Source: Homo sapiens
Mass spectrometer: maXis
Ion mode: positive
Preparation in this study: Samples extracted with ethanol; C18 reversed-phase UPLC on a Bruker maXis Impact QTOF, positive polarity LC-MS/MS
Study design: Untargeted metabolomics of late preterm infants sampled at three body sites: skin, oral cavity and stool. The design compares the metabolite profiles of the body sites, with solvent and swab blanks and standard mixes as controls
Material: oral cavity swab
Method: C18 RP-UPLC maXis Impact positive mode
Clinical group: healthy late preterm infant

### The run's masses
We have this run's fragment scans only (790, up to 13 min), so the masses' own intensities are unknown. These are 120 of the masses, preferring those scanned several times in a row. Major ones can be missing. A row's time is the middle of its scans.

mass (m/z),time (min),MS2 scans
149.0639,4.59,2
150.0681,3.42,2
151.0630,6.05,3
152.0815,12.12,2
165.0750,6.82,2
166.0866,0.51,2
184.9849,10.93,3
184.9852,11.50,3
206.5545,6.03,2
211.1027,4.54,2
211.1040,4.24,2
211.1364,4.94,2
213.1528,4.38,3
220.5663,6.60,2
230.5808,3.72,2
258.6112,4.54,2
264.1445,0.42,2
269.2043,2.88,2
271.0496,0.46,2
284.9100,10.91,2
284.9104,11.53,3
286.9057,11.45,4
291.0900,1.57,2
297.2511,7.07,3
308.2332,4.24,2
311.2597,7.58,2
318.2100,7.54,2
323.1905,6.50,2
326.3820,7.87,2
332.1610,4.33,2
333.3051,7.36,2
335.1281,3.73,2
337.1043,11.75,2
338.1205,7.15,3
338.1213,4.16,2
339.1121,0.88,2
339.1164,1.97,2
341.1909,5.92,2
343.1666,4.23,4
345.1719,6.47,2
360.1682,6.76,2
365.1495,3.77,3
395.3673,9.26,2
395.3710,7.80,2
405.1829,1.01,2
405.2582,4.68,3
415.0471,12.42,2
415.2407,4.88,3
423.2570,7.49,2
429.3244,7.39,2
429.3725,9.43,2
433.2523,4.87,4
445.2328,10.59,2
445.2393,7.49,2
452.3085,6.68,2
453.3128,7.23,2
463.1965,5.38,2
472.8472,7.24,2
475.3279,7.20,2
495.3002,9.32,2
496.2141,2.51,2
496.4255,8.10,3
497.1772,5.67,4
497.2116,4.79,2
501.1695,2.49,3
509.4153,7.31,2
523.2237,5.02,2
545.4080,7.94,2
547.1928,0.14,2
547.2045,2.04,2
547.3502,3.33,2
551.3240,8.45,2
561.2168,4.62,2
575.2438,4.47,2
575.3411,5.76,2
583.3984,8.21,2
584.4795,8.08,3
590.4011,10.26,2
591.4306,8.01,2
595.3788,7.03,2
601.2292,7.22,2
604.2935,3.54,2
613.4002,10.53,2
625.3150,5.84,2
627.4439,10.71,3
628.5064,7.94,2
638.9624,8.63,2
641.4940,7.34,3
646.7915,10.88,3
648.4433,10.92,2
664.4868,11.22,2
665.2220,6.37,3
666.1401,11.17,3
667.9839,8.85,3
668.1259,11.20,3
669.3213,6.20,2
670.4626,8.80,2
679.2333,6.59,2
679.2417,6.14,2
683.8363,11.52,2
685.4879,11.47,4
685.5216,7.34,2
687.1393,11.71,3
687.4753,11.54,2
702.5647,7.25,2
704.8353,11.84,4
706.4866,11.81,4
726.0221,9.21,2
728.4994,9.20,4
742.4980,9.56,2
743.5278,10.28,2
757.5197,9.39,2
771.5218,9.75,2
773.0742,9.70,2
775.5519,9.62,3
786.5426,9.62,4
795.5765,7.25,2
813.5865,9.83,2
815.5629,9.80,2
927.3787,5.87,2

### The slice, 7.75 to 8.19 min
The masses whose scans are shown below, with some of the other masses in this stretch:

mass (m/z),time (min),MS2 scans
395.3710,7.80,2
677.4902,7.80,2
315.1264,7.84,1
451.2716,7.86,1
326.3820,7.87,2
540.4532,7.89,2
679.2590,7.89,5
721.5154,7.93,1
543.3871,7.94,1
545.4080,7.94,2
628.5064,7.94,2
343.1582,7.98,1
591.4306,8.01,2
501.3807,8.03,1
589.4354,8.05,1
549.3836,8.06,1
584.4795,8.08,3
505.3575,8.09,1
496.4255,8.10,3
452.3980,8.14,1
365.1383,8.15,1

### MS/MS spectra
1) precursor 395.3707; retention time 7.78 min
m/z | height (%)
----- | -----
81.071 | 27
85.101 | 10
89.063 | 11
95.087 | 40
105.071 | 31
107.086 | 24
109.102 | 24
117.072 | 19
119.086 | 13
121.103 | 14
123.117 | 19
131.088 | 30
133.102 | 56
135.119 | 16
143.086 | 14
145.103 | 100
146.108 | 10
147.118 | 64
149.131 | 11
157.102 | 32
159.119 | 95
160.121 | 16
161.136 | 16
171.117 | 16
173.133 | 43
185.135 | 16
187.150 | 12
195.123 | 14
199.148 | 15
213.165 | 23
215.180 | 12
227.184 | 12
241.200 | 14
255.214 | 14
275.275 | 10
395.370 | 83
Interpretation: Likely formula C29H50O2 ([M+H-2H2O]+, ion C29H47+).
Annotated peaks:
  395.370 precursor
  275.275 C20H35+ (loss of C9H12)
  215.180 C16H23+ (loss of C13H24)
  213.165 C16H21+ (loss of C13H26)
  199.148 C15H19+ (loss of C14H28)
  187.150 C14H19+
  185.135 C14H17+
  173.133 C13H17+
  171.117 C13H15+
  159.119 C12H15+
  157.102 C12H13+
  149.131 C11H17+
  147.118 C11H15+
  145.103 C11H13+
  143.086 C11H11+
  135.119 C10H15+
  133.102 C10H13+
  131.088 C10H11+
  123.117 C9H15+
  121.103 C9H13+
  119.086 C9H11+
  109.102 C8H13+
  107.086 C8H11+
  105.071 C8H9+
  95.087 C7H11+
  85.101 C6H13+
  81.071 C6H9+

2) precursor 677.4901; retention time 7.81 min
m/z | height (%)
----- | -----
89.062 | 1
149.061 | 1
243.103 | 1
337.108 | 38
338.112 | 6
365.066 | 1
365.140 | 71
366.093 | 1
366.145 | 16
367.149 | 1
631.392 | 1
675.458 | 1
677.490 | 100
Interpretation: Best ion formula, uncertain: C34H70NaO11+. This ion alone may not settle the call.

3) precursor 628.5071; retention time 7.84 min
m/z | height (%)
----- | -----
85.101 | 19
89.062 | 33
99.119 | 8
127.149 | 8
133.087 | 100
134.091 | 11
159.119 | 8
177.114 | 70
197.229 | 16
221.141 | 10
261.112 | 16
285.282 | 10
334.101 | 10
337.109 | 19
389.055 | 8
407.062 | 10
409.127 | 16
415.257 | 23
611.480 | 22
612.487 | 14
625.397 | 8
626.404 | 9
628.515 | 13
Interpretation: Best ion formula, uncertain: C32H70NO10+. A better scan would help confirm this.
Annotated peaks:
  611.480 C32H67O10+ (loss of NH3)
  415.257 C18H39O10+
  285.282 C18H37O2+
  177.114 C8H17O4+
  133.087 C6H13O3+
  127.149 C9H19+
  85.101 C6H13+
Chance of each structure for C32H66O10 [M+NH4]+:
  CCCCCCCCCCCCCCOCCOCCOCCOCCOCCOCCOCCOCCOCCO: 26%
  CCCCCCCCOCCOCCOCCOCCOCCOCCOCCOCCOCCOCCCCCC: 3%
  CCCCCCCOCCOCCOCCOCCOCCOCCOCCOCCOCCOCCCCCCC: 3%
  other: 68%

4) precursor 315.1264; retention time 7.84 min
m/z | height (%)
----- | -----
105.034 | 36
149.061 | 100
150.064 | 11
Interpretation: [M+H]+ of C18H18O5; probably Diethylene glycol dibenzoate, O=C(OCCOCCOC(=O)c1ccccc1)c1ccccc1 or a near isomer.
Annotated peaks:
  149.061 C9H9O2+ (loss of C9H10O3)
  105.034 C7H5O+
Chance of each structure for C18H18O5 [M+H]+:
  Diethylene glycol dibenzoate, O=C(OCCOCCOC(=O)c1ccccc1)c1ccccc1: 45%
  other: 55%

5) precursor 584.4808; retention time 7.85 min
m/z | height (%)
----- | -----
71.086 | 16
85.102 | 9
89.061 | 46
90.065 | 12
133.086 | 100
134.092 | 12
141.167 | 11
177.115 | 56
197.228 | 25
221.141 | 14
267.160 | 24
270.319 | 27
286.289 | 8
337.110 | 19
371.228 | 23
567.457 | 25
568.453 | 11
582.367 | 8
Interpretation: Best ion formula, uncertain: C30H66NO9+. A better scan would help confirm this.
Annotated peaks:
  371.228 C16H35O9+
  270.319 C18H40N+
  267.160 C15H23O4+
  221.141 C10H21O5+
  197.228 C14H29+
  133.086 C6H13O3+
  89.061 C4H9O2+
  85.102 C6H13+
  71.086 C5H11+

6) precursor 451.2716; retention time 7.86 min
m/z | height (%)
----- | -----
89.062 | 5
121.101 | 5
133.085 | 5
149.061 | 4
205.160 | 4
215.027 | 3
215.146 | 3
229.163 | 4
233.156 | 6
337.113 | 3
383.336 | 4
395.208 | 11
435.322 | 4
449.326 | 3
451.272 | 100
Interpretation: Best ion formula, uncertain: C23H40NaO7+. This ion alone may not settle the call.
Annotated peaks:
  451.272 precursor
  395.208 C19H32NaO7+ (loss of C4H8)
  233.156 C15H21O2+
  205.160 C14H21O+
  149.061 C9H9O2+
  133.085 C6H13O3+
  121.101 C9H13+
  89.062 C4H9O2+

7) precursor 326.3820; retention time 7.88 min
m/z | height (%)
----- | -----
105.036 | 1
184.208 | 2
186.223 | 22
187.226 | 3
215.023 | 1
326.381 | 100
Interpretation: Tentatively Didecyl-dimethylammonium, CCCCCCCCCC[N+](C)(C)CCCCCCCCCC or a related isomer (C22H48N, [M]+). Likely class: Organonitrogen compounds. A better scan would help confirm this.
Annotated peaks:
  326.381 precursor
  186.223 C12H28N+ (loss of C10H20)
  184.208 C12H26N+ (loss of C10H22)

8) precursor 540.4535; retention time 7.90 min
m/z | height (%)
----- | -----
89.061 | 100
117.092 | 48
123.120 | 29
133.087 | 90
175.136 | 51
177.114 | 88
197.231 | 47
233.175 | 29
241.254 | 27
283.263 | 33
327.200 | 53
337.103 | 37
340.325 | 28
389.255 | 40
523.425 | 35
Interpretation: Best ion formula, uncertain: C28H62NO8+. A better scan would help confirm this.
Annotated peaks:
  523.425 C28H59O8+ (loss of NH3)
  327.200 C14H31O8+
  283.263 C18H35O2+
  241.254 C16H33O+
  233.175 C12H25O4+
  117.092 C6H13O2+

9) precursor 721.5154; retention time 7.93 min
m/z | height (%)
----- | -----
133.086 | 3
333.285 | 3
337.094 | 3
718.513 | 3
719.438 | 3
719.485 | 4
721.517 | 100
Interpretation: Best ion formula, uncertain: C36H74NaO12+. This ion alone may not settle the call.

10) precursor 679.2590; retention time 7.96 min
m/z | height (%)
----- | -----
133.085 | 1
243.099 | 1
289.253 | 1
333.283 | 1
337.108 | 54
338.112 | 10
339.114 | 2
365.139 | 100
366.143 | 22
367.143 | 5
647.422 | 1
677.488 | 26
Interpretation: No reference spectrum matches. Formula candidates: C33H43O15+, score 0.45; C31H44NaO15+, score 0.08.

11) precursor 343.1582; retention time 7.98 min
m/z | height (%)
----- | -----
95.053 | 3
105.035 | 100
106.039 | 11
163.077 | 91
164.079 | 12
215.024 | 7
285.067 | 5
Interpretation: [M+H]+ of C20H22O5; best candidate, uncertain: Di(propylene glycol) dibenzoate, CC(COCC(C)OC(=O)c1ccccc1)OC(=O)c1ccccc1. Likely class: Benzene and substituted derivatives.
Annotated peaks:
  163.077 C10H11O2+ (loss of C10H12O3)
  105.035 C7H5O+
Chance of each structure for C20H22O5 [M+H]+:
  Di(propylene glycol) dibenzoate, CC(COCC(C)OC(=O)c1ccccc1)OC(=O)c1ccccc1: 60%
  2-(2-benzoyloxypropoxy)propyl benzoate, CC(COC(=O)c1ccccc1)OCC(C)OC(=O)c1ccccc1: 11%
  3-(3-benzoyloxypropoxy)propyl benzoate, O=C(OCCCOCCCOC(=O)c1ccccc1)c1ccccc1: 10%
  2-(1-benzoyloxypropan-2-yloxy)propyl benzoate, CC(COC(=O)c1ccccc1)OC(C)COC(=O)c1ccccc1: 9%
  other: 10%

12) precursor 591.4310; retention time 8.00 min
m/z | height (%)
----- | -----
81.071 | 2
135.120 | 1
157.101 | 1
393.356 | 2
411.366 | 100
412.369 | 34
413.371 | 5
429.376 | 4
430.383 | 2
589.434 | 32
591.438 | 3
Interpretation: Best ion formula, uncertain: C35H59O7+. A better scan would help confirm this.
Annotated peaks:
  429.376 C29H49O2+ (loss of C6H10O5)
  411.366 C29H47O+ (loss of C6H12O6)
Chance of each structure for C35H58O7 [M+H]+:
  CCC(CCC(C)C1CCC2C3C(=O)C=C4CC(OC5OC(CO)C(O)C(O)C5O)CCC4(C)C3CCC12C)C(C)C: 18%
  other: 82%

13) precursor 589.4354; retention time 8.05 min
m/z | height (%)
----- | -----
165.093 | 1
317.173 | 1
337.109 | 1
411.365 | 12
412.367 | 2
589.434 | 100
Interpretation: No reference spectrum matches. Formula candidates: C32H61O9+, score 0.10.

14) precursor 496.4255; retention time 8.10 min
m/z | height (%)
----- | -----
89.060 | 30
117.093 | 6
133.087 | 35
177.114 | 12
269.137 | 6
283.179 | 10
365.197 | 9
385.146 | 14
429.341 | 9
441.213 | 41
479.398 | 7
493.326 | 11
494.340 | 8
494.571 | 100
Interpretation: Best ion formula, uncertain: C26H58NO7+. A better scan would help confirm this. Some main peaks are unassigned, so the spectrum may be mixed.

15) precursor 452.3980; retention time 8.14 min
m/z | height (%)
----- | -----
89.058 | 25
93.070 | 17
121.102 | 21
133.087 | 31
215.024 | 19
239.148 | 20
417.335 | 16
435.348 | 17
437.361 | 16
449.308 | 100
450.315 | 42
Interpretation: Best ion formula, uncertain: C24H54NO6+. A better scan would help confirm this. Some main peaks are unassigned, so the spectrum may be mixed.

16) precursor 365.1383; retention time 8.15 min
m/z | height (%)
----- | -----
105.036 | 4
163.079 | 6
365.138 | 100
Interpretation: Ion formula C20H22NaO5+; adduct and structure open. A better scan would help confirm this.

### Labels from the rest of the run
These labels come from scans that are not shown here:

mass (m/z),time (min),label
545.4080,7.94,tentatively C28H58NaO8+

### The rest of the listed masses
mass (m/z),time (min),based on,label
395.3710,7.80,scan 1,probably C29H50O2 [M+H-2H2O]+
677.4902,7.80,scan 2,tentatively C34H70NaO11+
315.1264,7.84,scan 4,"likely Diethylene glycol dibenzoate or an isomer, C18H18O5 [M+H]+, usually a lab contaminant"
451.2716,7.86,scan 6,tentatively C23H40NaO7+
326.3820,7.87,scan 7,"tentatively Didecyl-dimethylammonium or an isomer, C22H48N [M]+, usually a lab contaminant"
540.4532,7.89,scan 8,"tentatively C28H62NO8+, in a PEG-type series, so probably a contaminant"
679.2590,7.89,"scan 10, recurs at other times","not assigned (perhaps background, or a peak's tail)"
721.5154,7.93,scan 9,tentatively C36H74NaO12+
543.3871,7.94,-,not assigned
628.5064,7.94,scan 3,"tentatively C32H70NO10+, in a PEG-type series, so probably a contaminant"
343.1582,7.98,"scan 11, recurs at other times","tentatively Di(propylene glycol) dibenzoate, C20H22O5 [M+H]+, usually a lab contaminant (perhaps background, or a peak's tail)"
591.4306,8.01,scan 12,tentatively C35H59O7+
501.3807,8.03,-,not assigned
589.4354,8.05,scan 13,not assigned
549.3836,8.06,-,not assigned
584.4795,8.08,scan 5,"tentatively C30H66NO9+, in a PEG-type series, so probably a contaminant"
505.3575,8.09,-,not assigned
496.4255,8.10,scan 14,"tentatively C26H58NO7+ (the spectrum may be mixed), in a PEG-type series, so probably a contaminant"
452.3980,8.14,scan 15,"tentatively C24H54NO6+ (the spectrum may be mixed), in a PEG-type series, so probably a contaminant"
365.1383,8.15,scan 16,probably C20H22NaO5+